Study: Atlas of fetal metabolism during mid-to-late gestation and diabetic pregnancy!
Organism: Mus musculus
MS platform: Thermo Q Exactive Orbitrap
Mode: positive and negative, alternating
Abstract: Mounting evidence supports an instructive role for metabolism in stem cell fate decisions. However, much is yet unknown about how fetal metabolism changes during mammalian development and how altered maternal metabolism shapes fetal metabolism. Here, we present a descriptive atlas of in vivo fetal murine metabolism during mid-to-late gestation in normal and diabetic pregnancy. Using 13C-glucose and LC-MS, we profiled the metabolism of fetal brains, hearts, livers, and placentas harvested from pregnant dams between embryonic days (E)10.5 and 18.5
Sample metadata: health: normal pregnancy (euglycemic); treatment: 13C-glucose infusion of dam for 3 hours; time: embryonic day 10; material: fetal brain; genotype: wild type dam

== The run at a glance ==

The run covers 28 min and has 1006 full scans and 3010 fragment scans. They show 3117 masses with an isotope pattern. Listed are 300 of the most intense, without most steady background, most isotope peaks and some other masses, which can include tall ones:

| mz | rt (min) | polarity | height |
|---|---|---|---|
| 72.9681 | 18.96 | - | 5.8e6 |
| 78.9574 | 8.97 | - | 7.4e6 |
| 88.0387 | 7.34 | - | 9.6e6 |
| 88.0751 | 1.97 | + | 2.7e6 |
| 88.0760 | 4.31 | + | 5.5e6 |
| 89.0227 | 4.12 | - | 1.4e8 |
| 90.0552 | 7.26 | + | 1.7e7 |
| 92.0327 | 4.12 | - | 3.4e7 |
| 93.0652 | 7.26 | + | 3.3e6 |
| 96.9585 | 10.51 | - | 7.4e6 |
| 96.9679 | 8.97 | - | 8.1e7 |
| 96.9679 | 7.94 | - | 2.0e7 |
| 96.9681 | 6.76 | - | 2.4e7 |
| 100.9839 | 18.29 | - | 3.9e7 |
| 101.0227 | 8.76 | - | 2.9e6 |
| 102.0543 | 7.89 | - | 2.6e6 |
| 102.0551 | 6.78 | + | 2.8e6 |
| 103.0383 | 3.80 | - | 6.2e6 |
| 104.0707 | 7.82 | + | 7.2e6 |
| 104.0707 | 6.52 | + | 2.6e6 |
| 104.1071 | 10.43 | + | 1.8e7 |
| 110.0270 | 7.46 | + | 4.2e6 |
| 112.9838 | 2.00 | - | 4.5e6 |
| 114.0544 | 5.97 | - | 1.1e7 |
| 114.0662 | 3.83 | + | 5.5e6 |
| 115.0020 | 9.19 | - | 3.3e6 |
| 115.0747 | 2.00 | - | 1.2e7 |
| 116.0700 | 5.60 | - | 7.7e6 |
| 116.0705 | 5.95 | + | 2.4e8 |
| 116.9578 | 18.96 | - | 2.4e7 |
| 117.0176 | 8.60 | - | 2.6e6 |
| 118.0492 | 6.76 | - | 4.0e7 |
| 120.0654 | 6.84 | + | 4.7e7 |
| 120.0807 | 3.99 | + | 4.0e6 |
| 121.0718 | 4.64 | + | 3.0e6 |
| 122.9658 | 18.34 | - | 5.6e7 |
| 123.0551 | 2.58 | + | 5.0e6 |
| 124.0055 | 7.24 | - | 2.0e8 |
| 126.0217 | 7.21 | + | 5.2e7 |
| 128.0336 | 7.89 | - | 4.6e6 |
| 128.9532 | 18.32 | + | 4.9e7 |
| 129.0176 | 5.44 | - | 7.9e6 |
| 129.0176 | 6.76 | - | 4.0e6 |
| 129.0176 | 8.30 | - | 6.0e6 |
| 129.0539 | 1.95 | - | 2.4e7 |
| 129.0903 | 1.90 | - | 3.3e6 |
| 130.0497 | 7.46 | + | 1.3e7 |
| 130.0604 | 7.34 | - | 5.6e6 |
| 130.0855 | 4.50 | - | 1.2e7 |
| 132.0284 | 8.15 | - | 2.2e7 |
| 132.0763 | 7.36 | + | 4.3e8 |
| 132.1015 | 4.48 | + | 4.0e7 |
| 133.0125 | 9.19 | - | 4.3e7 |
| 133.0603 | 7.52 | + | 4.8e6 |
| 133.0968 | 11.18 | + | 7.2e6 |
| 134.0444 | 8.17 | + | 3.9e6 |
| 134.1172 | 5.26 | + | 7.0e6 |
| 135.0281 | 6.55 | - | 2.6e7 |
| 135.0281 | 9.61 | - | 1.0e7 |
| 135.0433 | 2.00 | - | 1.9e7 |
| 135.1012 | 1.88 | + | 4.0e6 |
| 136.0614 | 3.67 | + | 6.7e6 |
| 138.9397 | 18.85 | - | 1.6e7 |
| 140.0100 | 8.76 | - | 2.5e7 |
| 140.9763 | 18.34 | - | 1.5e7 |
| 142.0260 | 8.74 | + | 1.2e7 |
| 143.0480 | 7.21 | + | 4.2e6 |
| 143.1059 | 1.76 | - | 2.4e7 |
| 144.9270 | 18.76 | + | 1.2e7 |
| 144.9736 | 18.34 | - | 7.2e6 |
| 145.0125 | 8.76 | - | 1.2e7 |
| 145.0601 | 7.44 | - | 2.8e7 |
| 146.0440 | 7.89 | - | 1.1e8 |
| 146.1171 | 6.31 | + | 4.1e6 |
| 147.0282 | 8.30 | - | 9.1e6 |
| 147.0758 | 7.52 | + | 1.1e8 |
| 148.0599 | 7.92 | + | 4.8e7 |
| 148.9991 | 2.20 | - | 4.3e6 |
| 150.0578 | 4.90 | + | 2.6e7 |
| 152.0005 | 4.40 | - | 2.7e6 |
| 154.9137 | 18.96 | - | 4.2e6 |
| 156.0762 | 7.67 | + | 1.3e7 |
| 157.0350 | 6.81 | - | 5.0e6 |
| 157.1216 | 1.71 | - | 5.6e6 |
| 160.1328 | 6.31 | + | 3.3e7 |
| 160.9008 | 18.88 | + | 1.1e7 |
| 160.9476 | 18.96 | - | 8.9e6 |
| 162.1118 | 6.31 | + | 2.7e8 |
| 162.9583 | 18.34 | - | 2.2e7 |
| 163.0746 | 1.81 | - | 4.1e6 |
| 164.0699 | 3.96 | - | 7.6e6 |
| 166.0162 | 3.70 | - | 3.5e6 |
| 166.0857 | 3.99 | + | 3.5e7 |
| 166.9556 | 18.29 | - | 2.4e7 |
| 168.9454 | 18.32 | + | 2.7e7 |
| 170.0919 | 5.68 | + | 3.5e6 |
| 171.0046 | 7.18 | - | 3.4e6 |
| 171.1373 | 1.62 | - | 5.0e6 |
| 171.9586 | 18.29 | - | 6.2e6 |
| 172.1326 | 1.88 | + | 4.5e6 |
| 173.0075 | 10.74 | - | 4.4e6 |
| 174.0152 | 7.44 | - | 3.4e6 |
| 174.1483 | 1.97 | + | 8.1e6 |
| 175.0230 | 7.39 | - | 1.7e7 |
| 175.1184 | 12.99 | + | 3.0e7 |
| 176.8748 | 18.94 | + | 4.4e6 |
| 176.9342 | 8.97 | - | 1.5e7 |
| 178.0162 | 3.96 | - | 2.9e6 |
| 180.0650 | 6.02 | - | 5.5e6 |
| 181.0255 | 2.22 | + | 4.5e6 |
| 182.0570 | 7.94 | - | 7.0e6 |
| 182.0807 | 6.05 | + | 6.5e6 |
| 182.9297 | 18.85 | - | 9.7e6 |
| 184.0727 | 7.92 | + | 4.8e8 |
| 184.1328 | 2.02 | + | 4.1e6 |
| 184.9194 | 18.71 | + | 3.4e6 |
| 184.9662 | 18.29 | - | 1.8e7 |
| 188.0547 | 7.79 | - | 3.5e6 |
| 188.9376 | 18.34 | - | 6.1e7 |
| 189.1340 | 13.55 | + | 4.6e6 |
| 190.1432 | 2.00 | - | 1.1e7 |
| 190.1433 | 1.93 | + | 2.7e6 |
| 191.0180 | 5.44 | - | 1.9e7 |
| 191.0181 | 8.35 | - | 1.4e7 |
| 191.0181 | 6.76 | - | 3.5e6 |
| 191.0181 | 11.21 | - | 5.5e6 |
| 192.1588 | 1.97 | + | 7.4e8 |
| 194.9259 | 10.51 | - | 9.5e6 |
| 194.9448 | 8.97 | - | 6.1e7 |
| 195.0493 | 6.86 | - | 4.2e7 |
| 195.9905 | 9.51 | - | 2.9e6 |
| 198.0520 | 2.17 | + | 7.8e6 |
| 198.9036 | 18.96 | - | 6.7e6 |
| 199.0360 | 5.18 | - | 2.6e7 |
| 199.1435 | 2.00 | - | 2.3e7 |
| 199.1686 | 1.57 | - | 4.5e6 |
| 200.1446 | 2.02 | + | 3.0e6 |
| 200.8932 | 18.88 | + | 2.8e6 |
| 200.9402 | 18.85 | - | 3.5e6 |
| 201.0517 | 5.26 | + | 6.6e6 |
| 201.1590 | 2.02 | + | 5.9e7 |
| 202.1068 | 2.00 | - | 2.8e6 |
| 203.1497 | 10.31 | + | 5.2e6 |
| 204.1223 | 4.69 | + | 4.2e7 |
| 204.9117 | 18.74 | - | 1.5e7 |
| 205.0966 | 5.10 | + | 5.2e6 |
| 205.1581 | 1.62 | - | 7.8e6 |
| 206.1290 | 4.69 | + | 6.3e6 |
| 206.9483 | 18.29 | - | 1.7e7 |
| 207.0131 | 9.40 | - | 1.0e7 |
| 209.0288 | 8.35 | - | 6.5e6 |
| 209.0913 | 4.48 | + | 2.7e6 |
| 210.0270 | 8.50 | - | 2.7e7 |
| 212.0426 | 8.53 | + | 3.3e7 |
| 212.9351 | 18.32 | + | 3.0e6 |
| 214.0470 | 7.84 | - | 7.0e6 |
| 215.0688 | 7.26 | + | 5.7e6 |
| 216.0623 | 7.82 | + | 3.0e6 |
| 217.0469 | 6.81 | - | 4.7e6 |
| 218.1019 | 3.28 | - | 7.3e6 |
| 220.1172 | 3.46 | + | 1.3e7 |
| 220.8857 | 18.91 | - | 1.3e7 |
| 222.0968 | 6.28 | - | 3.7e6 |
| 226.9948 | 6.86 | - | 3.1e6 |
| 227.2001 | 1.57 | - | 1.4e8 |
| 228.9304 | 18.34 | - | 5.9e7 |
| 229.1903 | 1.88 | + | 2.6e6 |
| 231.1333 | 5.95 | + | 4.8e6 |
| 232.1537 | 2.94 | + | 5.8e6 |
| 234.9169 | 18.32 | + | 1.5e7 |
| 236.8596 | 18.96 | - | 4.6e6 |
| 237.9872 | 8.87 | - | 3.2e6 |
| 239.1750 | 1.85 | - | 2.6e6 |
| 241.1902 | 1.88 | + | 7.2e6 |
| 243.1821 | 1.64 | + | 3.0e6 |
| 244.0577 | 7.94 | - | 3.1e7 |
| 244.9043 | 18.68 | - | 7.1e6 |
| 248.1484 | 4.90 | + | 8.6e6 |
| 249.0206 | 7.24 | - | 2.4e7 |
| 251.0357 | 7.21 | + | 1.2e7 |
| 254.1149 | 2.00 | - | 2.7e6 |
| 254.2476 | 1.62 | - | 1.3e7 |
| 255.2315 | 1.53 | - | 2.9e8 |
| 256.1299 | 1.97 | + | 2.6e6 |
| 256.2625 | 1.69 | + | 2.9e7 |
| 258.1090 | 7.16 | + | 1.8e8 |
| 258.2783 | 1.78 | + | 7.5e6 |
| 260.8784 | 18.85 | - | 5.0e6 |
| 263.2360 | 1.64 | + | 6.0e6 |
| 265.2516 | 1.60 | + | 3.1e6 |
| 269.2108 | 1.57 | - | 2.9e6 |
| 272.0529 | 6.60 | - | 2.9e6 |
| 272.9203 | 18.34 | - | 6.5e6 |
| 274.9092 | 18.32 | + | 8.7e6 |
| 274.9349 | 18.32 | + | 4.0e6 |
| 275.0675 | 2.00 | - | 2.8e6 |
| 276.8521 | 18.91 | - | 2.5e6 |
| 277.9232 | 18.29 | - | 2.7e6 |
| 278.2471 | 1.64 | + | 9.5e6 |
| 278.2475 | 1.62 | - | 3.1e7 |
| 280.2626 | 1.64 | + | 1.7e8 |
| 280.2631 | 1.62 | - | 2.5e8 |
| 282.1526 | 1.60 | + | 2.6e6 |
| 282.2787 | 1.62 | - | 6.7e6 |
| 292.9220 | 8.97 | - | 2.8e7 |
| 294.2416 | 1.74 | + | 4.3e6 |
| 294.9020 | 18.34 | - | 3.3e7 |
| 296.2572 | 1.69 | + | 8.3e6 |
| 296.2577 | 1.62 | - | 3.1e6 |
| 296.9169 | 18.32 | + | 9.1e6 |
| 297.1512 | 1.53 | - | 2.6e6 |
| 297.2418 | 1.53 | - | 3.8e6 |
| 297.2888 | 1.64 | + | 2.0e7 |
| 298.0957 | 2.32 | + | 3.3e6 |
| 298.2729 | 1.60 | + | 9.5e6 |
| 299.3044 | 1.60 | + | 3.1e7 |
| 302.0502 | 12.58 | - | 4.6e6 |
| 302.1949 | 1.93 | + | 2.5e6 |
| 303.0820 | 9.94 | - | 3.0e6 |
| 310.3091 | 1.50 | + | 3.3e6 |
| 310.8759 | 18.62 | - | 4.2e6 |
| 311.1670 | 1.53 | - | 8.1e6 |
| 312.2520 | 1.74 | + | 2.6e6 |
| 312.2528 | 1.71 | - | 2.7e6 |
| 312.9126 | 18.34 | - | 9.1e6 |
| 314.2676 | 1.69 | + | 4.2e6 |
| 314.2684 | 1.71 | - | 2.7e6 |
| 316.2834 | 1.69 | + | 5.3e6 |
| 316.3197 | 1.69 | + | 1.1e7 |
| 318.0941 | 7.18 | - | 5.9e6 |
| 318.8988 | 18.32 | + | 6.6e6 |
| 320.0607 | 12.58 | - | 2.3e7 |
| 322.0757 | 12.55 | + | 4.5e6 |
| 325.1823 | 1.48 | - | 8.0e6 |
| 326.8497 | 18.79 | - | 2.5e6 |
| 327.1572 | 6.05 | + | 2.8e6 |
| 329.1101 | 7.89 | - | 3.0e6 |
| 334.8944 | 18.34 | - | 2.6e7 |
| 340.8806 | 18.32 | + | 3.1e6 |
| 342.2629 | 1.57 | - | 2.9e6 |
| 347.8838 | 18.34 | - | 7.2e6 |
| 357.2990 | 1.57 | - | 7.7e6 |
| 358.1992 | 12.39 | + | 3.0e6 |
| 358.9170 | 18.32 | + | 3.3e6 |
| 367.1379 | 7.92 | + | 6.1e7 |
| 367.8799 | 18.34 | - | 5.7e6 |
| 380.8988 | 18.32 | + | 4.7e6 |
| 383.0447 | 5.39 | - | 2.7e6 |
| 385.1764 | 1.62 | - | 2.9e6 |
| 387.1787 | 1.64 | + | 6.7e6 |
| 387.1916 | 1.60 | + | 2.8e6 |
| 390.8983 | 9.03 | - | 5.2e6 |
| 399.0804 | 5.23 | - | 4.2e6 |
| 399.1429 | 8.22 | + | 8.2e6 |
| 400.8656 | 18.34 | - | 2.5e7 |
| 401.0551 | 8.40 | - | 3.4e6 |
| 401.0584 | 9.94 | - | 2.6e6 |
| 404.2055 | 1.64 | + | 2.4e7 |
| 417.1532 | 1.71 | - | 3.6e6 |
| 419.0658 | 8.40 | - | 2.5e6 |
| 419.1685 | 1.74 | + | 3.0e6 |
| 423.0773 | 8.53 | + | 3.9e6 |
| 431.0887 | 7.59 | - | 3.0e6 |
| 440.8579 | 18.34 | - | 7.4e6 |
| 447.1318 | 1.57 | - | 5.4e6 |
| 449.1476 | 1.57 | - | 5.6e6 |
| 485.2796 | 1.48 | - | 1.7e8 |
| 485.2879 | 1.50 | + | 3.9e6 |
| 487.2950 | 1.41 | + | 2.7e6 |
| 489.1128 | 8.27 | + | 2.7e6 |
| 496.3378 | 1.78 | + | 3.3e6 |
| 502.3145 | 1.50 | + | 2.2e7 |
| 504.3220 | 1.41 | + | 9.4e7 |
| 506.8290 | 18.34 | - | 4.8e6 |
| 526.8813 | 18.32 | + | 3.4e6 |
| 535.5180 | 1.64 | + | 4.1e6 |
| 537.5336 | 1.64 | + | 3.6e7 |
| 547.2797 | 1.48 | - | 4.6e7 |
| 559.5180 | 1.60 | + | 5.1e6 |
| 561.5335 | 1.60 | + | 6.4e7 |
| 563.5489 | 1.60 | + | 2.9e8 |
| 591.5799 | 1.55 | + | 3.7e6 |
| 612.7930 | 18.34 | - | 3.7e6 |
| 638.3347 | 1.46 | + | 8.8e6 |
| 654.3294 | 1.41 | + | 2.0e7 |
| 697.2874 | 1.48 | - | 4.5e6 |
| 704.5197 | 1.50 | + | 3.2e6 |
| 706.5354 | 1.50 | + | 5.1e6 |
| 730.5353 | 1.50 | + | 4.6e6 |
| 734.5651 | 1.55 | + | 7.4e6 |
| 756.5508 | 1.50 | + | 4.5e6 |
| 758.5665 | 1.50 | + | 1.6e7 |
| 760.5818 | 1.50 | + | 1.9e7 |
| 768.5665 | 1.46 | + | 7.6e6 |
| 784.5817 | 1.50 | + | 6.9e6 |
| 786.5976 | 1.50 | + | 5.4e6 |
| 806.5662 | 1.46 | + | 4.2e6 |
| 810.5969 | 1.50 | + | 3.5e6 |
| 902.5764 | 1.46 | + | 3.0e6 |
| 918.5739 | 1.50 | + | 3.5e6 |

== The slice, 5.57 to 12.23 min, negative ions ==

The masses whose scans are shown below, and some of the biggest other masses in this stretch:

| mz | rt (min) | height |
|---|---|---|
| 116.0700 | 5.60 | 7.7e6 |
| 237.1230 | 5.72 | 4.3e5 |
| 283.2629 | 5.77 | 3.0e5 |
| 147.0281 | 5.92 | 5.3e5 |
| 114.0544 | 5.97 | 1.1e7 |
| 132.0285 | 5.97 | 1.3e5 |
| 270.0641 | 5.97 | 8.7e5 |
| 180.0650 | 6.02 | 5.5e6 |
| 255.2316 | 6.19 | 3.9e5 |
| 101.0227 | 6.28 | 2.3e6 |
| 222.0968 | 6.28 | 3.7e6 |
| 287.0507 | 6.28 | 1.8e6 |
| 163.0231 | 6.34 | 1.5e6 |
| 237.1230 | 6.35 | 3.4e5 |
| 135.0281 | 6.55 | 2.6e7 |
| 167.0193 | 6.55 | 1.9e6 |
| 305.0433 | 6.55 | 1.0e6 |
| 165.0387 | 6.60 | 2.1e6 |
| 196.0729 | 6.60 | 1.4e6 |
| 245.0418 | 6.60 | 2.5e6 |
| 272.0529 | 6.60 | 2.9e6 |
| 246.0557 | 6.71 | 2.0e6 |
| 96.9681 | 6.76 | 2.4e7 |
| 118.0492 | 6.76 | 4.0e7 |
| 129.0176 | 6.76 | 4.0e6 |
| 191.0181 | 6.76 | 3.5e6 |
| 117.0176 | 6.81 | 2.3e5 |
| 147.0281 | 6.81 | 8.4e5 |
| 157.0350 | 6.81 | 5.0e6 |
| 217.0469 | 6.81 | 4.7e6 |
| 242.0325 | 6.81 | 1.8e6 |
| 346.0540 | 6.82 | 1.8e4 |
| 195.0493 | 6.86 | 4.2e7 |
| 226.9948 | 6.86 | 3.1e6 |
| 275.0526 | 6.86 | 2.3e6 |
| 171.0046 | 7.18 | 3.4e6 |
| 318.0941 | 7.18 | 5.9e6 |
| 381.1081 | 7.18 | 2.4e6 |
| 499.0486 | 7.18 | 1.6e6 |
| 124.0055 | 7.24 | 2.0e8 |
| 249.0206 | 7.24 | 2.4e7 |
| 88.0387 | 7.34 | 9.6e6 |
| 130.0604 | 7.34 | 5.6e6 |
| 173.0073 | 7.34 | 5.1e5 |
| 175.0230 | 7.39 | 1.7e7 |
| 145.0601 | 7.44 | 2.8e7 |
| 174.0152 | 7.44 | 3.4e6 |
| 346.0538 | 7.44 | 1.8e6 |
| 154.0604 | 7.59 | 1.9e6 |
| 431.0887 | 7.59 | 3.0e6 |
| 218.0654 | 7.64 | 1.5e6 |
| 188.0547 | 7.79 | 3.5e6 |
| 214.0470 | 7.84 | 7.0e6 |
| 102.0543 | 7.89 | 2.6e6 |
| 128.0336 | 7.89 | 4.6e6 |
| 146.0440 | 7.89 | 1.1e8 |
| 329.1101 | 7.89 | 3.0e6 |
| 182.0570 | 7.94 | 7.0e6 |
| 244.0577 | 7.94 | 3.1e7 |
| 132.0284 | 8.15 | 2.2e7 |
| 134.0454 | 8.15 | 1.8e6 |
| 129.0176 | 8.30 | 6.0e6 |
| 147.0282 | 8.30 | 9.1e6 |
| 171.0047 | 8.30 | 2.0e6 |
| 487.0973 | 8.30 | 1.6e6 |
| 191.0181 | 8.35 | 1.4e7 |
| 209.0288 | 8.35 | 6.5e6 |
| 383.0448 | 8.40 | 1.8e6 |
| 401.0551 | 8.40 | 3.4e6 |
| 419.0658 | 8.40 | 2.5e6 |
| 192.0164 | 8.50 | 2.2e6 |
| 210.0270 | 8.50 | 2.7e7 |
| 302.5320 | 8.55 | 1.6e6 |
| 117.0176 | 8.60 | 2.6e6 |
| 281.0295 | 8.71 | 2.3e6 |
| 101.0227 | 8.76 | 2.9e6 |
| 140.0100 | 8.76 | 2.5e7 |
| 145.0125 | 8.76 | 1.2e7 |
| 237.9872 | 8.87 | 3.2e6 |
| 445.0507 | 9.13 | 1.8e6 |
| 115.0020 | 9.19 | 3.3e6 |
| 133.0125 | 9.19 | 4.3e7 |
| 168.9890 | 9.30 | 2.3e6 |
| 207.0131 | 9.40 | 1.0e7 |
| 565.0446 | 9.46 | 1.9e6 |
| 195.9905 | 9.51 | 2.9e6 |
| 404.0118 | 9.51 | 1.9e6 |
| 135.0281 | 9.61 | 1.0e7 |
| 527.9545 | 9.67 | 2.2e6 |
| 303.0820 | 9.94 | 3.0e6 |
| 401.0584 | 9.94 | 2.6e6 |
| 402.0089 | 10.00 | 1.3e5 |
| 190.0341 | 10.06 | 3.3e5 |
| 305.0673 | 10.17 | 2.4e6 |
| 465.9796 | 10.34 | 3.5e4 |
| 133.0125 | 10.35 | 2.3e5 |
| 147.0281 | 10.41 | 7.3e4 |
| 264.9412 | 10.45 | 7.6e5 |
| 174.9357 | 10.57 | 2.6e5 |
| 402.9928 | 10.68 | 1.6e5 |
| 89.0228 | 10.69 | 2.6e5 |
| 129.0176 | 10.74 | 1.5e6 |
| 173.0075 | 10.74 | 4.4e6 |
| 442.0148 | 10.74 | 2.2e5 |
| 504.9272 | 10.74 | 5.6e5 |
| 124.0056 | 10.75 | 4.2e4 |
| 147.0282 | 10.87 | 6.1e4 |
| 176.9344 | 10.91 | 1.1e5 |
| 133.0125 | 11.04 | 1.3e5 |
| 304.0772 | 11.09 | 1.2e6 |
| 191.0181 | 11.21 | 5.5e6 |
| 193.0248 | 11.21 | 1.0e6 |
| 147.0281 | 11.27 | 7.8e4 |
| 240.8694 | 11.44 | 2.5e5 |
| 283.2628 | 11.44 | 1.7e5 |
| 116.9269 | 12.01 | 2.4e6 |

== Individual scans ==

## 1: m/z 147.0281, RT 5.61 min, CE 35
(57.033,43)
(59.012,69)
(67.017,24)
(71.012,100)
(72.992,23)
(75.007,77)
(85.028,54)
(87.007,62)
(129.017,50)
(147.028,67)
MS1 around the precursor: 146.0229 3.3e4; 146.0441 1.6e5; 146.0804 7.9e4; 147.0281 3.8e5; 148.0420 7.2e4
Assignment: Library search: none. No confident formula. Neutral losses: H2O to 129.017, C2H4O2 to 87.007.

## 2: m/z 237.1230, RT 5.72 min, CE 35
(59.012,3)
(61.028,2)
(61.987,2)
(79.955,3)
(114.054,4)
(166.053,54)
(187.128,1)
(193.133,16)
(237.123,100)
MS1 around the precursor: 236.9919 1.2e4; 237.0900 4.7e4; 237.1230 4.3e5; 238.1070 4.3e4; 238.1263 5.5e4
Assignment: Best ion formula, uncertain: C12H17N2O3-. This scan alone may not settle the call.

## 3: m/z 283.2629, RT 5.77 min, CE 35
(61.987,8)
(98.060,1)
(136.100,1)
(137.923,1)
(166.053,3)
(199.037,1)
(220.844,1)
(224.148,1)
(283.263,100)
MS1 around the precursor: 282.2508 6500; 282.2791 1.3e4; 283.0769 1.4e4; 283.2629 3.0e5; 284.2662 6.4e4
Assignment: Best ion formula, uncertain: C18H35O2-.

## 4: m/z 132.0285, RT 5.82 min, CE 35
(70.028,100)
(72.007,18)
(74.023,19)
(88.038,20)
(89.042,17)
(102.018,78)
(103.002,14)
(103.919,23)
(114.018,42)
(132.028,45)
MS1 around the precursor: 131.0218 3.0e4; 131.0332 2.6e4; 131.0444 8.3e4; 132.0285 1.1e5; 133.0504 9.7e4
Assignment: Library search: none. No confident formula. Neutral losses: H2O to 114.018, CH2O to 102.018, CO2 to 88.038, C2H4O2 to 72.007.

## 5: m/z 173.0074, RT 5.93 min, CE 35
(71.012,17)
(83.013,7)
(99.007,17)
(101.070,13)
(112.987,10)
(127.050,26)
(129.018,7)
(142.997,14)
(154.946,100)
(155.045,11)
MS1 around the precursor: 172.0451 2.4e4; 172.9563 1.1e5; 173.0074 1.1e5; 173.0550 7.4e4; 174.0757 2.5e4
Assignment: Ion formula C6H5O6-; adduct and structure open. Much of the strong signal is not assigned to this ion. The spectrum may be mixed.

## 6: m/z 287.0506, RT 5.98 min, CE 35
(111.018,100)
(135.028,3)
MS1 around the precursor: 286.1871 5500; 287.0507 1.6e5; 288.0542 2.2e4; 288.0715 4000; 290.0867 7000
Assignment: Best ion formula, uncertain: C10H11N2O8-.
Structure candidates for C10H12N2O8 [M-H]-, most likely first:
  Orotidine, O=C(O)c1cc(=O)[nH]c(=O)n1C1OC(CO)C(O)C1O, p=42%
  none of these, p=58%

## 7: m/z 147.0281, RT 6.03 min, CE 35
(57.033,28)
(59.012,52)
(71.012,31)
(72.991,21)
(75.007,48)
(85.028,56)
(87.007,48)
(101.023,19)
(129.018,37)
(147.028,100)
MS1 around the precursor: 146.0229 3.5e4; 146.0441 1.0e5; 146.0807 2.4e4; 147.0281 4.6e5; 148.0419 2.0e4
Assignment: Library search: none. No confident formula. Neutral losses: H2O to 129.018, CH2O2 to 101.023, C2H4O2 to 87.007.

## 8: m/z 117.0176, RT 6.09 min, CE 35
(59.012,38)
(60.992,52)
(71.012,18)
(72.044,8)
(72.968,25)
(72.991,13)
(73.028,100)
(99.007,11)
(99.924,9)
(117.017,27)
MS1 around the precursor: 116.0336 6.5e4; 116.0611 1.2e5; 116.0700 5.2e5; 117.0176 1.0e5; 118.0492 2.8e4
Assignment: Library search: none. No confident formula. Neutral losses: CO2 to 73.028. The spectrum may be mixed.

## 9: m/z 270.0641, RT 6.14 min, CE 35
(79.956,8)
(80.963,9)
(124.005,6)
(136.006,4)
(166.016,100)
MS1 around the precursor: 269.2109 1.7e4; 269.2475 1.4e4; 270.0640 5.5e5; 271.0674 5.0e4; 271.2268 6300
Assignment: Likely formula C8H17NO7S ([M-H]-, ion C8H16NO7S-).

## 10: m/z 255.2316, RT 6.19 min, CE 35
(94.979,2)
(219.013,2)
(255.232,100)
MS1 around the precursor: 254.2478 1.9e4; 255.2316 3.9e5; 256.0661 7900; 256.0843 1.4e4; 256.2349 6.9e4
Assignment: Best ion formula, uncertain: C16H31O2-. This scan alone may not settle the call.

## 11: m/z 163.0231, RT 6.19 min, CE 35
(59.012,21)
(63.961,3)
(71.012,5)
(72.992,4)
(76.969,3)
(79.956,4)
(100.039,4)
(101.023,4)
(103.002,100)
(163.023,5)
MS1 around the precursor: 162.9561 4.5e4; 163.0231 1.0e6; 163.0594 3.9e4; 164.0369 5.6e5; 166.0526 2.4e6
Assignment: Ion formula C5H7O6-; adduct and structure open. Much of the strong signal is not assigned to this ion.

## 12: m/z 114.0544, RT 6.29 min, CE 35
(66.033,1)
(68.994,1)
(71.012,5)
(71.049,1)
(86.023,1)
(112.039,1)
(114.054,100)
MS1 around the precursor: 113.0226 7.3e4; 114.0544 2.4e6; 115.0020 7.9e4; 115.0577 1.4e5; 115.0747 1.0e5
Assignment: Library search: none. No confident formula. Neutral losses: C2H4 to 86.023, HNCO to 71.049.

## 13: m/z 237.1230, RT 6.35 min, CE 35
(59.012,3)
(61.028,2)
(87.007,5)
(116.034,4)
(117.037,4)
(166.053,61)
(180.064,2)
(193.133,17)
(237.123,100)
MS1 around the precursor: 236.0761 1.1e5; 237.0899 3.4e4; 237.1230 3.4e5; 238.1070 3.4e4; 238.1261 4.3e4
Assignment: Best ion formula, uncertain: C12H17N2O3-. This scan alone may not settle the call.

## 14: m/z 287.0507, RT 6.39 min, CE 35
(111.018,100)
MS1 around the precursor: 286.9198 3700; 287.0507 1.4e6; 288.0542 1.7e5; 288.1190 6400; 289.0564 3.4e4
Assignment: Best ion formula, uncertain: C10H11N2O8-.
Structure candidates for C10H12N2O8 [M-H]-, most likely first:
  Orotidine, O=C(O)c1cc(=O)[nH]c(=O)n1C1OC(CO)C(O)C1O, p=16%
  none of these, p=84%

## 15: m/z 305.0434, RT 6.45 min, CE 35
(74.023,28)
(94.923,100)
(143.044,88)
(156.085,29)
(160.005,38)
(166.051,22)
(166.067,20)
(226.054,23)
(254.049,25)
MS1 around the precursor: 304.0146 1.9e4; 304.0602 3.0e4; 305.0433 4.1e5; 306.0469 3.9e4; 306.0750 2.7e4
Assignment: Best ion formula, uncertain: C10H13N2O7S-. This scan alone may not settle the call. Much of the strong signal is not assigned to this ion.

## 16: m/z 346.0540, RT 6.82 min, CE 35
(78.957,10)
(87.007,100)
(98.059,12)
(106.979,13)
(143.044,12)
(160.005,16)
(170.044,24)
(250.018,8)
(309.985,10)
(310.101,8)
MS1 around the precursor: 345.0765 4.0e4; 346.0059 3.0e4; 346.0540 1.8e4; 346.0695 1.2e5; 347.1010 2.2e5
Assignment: Tentatively adenosine 5'-monophosphate, Nc1ncnc2c1ncn2C1OC(COP(=O)(O)O)C(O)C1O or a related isomer (C10H14N5O7P, [M-H]-). The spectrum may be mixed.
Peak formulas, by exact mass:
  160.005: C4H5N2O3P-•
Structure candidates for C10H14N5O7P [M-H]-, most likely first:
  adenosine 5'-monophosphate, Nc1ncnc2c1ncn2C1OC(COP(=O)(O)O)C(O)C1O, p=26%
  2'-Adenylic acid, Nc1ncnc2c1ncn2C1OC(CO)C(O)C1OP(=O)(O)O, p=12%
  3'-AMP, Nc1ncnc2c1ncn2C1OC(CO)C(OP(=O)(O)O)C1O, p=8%
  Nc1ncnc2c1ncn2C1OC(CO)C2OP(O)(O)(O)OC21, p=3%
  none of these, p=51%

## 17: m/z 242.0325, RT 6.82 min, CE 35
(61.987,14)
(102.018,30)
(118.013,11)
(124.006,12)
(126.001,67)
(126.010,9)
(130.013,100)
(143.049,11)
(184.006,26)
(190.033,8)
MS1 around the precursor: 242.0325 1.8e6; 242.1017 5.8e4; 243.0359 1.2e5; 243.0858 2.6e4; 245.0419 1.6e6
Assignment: Best ion formula, uncertain: C6H12NO7S-. This scan alone may not settle the call.

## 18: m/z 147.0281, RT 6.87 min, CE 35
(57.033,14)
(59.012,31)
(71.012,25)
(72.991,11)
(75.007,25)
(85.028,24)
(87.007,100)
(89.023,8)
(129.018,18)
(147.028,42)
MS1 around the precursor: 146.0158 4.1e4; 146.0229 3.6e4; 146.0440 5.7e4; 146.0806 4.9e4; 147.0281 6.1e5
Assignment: Ion formula C5H7O5-; adduct and structure open. Much of the strong signal is not assigned to this ion.

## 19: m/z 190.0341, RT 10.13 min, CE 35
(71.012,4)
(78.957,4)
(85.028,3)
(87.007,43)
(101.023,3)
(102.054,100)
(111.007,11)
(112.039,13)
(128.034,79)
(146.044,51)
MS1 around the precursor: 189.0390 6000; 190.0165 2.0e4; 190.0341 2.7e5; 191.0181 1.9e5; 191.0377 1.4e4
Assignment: Best ion formula, uncertain: C6H8NO6-. The call may need more than this one scan. Much of the strong signal is not assigned to this ion.

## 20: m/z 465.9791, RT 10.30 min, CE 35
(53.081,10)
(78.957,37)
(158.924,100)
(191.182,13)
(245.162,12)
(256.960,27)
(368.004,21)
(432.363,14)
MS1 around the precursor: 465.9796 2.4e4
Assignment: Tentatively dCTP, Nc1ccn(C2CC(O)C(COP(=O)(O)OP(=O)(O)OP(=O)(O)O)O2)c(=O)n1 (C9H16N3O13P3, [M-H]-). Much of the strong signal is not assigned to this ion.

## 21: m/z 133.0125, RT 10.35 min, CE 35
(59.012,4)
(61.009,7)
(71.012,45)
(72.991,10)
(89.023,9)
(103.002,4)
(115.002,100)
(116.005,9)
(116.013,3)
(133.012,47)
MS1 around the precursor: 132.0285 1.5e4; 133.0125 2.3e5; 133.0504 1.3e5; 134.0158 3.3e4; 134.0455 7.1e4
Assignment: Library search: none. No confident formula. Neutral losses: H2O to 115.002, C2H4O2 to 72.991.

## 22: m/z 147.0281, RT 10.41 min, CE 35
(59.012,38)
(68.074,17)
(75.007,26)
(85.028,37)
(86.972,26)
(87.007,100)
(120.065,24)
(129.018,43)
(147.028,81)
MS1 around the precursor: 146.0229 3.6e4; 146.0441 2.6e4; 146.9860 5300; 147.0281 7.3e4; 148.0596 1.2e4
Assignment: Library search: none. No confident formula. Neutral losses: H2O to 129.018, C2H4O2 to 87.007.

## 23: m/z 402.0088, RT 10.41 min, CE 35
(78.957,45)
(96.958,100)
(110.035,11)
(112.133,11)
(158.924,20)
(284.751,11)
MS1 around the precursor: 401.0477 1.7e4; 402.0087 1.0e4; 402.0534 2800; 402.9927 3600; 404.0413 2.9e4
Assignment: Tentatively Cytidine 5'-diphosphate, N=c1ccn(C2OC(COP(=O)(O)OP(=O)(O)O)C(O)C2O)c(O)n1 (C9H15N3O11P2, [M-H]-). Much of the strong signal is not assigned to this ion.

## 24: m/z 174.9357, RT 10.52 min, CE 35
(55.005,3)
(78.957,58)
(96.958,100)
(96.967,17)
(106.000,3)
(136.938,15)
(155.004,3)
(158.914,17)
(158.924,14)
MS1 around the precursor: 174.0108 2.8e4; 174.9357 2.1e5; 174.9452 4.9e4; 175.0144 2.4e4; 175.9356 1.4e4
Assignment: Likely inorganic or metal-containing ion.

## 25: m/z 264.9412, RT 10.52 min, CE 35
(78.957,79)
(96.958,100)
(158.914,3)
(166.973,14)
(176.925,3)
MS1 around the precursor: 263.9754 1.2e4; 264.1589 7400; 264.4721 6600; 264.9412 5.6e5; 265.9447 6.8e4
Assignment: Likely inorganic or metal-containing ion.

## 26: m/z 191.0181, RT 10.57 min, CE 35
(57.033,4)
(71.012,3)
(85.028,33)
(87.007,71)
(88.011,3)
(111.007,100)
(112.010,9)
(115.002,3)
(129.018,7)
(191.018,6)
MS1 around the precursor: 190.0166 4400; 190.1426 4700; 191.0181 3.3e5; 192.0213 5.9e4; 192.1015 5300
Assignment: Ion formula C6H7O7-; adduct and structure open. This scan alone may not settle the call. Much of the strong signal is not assigned to this ion.

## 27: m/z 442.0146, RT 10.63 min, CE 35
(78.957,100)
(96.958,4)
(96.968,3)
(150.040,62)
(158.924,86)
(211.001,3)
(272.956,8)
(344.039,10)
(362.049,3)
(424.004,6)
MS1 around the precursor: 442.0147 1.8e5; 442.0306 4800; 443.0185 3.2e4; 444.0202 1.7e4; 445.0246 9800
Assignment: Likely Guanosine diphosphate, Nc1nc(=O)c2ncn(C3OC(COP(=O)(O)OP(=O)(O)O)C(O)C3O)c2[nH]1 (C10H15N5O11P2, [M-H]-). Much of the strong signal is not assigned to this ion.

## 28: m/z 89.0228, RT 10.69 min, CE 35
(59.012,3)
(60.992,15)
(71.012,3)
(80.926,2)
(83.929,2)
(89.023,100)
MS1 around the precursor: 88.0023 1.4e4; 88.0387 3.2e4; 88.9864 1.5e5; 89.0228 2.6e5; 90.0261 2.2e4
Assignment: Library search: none. No confident formula. Neutral losses: H2O to 71.012, C2H4 to 60.992, CH2O to 59.012.

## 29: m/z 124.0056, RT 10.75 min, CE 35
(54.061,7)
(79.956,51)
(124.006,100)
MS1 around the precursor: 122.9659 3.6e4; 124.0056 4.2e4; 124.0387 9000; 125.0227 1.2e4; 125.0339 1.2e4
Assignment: Likely inorganic or metal-containing ion. This scan alone may not settle the call.

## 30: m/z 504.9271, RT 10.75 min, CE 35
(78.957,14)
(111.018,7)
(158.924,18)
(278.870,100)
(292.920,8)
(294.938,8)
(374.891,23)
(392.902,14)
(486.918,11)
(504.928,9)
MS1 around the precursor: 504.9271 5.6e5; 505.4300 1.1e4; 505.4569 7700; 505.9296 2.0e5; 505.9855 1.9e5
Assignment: Likely inorganic or metal-containing ion.

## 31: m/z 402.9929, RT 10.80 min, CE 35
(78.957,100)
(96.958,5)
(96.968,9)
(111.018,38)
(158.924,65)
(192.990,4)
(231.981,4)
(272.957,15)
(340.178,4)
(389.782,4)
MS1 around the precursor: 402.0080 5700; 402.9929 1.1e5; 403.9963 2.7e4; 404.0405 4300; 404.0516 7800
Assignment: Ion formula C9H13N2O12P2-; adduct and structure open. Much of the strong signal is not assigned to this ion.

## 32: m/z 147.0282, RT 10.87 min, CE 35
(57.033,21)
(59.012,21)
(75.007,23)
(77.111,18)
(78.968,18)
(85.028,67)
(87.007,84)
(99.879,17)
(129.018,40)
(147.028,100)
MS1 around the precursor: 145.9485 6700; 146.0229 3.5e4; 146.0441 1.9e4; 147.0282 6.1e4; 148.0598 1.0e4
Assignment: Ion formula C5H7O5-; adduct and structure open. Much of the strong signal is not assigned to this ion.

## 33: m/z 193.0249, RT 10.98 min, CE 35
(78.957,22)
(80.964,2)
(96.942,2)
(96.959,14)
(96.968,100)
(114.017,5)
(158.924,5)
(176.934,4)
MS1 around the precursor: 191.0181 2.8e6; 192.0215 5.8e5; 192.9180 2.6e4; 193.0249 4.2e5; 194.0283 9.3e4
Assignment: Likely inorganic or metal-containing ion.

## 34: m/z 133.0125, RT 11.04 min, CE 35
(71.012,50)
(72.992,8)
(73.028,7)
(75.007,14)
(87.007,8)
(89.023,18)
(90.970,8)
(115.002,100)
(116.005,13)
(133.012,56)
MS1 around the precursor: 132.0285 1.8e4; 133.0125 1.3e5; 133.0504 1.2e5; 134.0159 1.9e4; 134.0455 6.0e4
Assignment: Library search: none. No confident formula. Neutral losses: H2O to 115.002. The spectrum may be mixed.

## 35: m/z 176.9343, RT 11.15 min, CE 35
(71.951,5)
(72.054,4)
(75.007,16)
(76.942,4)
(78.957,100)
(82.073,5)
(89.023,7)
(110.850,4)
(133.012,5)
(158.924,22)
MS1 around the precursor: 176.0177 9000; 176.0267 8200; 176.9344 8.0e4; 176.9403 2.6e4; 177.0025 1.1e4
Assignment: Likely inorganic or metal-containing ion.

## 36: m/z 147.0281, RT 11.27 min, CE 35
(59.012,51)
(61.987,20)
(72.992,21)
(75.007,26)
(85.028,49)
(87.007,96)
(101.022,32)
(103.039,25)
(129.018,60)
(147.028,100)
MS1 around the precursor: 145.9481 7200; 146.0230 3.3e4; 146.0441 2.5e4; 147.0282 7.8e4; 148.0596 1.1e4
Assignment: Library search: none. No confident formula. Neutral losses: H2O to 129.018, CO2 to 103.039, CH2O2 to 101.022, C2H4O2 to 87.007. Low-mass fragments fit 103.039 C4H7O3-.

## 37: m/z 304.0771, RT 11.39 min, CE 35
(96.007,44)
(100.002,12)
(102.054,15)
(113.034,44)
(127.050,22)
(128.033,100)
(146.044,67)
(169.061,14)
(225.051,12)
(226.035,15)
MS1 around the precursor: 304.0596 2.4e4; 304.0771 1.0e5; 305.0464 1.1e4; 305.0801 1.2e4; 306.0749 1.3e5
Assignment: Likely formula C10H15N3O8 ([M-H]-, ion C10H14N3O8-).

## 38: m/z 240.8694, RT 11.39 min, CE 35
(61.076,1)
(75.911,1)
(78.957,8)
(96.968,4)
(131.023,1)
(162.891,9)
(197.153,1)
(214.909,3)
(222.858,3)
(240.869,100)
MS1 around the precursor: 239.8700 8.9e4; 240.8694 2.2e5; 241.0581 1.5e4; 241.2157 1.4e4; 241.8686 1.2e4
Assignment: Likely inorganic or metal-containing ion.

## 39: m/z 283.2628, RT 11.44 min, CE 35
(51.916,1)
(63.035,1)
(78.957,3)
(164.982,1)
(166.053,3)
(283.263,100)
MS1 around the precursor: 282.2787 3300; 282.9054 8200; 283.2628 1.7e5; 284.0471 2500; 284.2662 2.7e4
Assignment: Best ion formula, uncertain: C18H35O2-.

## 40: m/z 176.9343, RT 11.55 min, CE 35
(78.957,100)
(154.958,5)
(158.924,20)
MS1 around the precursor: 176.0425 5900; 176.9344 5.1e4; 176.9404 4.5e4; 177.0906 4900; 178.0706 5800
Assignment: Likely inorganic or metal-containing ion. The spectrum may be mixed.

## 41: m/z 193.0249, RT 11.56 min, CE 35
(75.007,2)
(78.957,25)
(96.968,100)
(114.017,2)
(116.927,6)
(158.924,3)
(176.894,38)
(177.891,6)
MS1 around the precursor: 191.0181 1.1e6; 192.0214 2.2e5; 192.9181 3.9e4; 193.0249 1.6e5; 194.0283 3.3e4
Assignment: Likely inorganic or metal-containing ion.

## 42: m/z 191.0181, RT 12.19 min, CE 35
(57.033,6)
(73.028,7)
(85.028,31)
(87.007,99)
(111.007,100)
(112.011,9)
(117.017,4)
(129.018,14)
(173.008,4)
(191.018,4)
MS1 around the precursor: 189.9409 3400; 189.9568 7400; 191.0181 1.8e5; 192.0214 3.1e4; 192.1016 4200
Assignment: Ion formula C6H7O7-; adduct and structure open. This scan alone may not settle the call. Much of the strong signal is not assigned to this ion.

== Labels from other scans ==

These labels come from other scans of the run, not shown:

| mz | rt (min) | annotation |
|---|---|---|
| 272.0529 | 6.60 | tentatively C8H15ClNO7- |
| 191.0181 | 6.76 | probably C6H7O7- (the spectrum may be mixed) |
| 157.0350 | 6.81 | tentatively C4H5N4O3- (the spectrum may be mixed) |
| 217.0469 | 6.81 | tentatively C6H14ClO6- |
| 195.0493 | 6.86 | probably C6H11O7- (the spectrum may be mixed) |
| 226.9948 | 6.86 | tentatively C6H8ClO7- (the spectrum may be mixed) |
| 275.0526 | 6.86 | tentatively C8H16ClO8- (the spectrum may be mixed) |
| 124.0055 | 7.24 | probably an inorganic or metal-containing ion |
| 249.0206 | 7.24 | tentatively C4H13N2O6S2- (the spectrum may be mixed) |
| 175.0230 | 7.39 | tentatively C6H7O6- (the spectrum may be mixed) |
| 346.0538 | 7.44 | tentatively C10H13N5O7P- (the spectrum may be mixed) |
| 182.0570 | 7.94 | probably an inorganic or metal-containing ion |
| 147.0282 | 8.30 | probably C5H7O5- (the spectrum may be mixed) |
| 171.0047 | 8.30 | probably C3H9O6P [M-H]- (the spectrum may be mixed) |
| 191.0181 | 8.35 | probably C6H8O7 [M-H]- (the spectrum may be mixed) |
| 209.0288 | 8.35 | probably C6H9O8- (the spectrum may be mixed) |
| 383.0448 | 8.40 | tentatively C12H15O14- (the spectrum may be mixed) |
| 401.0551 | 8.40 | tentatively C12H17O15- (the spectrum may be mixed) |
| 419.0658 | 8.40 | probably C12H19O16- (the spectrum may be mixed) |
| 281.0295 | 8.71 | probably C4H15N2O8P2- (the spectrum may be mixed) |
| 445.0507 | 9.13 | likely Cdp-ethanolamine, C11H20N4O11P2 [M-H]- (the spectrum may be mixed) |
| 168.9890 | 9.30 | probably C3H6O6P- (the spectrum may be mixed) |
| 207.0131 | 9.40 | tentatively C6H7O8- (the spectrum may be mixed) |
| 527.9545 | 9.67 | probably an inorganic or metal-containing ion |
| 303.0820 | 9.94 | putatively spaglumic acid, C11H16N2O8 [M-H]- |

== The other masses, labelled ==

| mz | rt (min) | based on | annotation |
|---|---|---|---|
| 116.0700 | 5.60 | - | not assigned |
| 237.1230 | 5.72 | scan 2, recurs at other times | tentatively C12H17N2O3- (perhaps background, or a peak's tail) |
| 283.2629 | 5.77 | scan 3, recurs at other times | tentatively C18H35O2- (perhaps background, or a peak's tail) |
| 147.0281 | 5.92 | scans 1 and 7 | not assigned |
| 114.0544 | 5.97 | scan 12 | not assigned |
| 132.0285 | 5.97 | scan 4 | not assigned |
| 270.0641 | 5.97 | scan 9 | probably C8H17NO7S [M-H]- |
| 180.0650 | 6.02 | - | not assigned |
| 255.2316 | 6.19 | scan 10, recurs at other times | tentatively C16H31O2- (perhaps background, or a peak's tail) |
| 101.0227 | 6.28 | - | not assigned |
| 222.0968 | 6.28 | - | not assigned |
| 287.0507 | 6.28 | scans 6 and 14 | tentatively C10H11N2O8- |
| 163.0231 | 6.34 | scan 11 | probably C5H7O6- (the spectrum may be mixed) |
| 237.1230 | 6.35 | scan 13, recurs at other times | tentatively C12H17N2O3- (perhaps background, or a peak's tail) |
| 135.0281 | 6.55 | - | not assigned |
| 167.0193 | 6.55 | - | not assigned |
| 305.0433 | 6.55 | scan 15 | tentatively C10H13N2O7S- (the spectrum may be mixed) |
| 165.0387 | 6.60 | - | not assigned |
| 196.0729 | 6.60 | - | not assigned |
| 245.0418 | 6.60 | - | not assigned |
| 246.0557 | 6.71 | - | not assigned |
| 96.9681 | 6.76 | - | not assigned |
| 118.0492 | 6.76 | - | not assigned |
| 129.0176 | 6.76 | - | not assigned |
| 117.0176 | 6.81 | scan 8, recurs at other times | not assigned (perhaps background, or a peak's tail) |
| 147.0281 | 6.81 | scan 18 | probably C5H7O5- (the spectrum may be mixed) |
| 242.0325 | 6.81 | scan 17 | tentatively C6H12NO7S- |
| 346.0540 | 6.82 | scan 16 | tentatively adenosine 5'-monophosphate or an isomer, C10H14N5O7P [M-H]- (the spectrum may be mixed) |
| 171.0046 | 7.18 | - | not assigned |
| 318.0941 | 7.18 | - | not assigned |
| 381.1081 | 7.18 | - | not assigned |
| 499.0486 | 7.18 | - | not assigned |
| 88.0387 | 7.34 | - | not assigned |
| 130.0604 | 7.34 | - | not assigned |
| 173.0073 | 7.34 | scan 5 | probably C6H5O6- (the spectrum may be mixed) |
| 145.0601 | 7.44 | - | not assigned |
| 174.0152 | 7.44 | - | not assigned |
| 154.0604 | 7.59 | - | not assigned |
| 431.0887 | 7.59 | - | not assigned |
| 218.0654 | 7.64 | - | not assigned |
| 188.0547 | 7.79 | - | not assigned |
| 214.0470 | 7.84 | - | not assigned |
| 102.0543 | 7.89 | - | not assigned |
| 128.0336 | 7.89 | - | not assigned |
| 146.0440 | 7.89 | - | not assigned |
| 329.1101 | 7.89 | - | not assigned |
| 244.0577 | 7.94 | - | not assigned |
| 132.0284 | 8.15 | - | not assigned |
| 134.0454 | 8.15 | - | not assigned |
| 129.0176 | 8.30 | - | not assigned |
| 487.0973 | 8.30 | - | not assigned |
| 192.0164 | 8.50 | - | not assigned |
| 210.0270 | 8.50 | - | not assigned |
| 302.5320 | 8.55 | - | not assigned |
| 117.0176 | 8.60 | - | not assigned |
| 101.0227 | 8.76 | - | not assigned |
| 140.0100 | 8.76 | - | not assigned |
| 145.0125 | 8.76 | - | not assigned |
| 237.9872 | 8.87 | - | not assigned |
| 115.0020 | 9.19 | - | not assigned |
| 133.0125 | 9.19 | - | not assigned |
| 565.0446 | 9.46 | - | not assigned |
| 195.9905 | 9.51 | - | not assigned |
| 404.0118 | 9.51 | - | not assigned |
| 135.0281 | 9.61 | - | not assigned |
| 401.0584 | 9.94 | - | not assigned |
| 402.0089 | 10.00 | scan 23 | tentatively Cytidine 5'-diphosphate, C9H15N3O11P2 [M-H]- (the spectrum may be mixed) |
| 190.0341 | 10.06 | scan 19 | tentatively C6H8NO6- (the spectrum may be mixed) |
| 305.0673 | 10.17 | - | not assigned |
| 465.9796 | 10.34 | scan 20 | tentatively dCTP, C9H16N3O13P3 [M-H]- (the spectrum may be mixed) |
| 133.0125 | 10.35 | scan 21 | not assigned |
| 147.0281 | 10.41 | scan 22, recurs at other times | not assigned (perhaps background, or a peak's tail) |
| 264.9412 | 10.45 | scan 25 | probably an inorganic or metal-containing ion |
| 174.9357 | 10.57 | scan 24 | probably an inorganic or metal-containing ion |
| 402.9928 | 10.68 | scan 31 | probably C9H13N2O12P2- (the spectrum may be mixed) |
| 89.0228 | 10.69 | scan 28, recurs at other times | not assigned (perhaps background, or a peak's tail) |
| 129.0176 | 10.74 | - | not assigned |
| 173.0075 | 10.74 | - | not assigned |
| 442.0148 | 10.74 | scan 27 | likely Guanosine diphosphate, C10H15N5O11P2 [M-H]- (the spectrum may be mixed) |
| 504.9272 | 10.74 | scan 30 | probably an inorganic or metal-containing ion |
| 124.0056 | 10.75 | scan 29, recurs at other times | probably an inorganic or metal-containing ion (perhaps background, or a peak's tail) |
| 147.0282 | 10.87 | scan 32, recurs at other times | probably C5H7O5- (the spectrum may be mixed) (perhaps background, or a peak's tail) |
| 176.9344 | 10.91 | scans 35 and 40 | probably an inorganic or metal-containing ion |
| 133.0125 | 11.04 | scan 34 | not assigned |
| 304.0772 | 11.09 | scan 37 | probably C10H15N3O8 [M-H]- |
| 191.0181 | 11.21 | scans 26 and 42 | probably C6H7O7- (the spectrum may be mixed) |
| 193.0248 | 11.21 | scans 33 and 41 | probably an inorganic or metal-containing ion |
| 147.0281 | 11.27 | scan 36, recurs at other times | not assigned (perhaps background, or a peak's tail) |
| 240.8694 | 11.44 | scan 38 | probably an inorganic or metal-containing ion |
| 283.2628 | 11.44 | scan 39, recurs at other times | tentatively C18H35O2- (perhaps background, or a peak's tail) |
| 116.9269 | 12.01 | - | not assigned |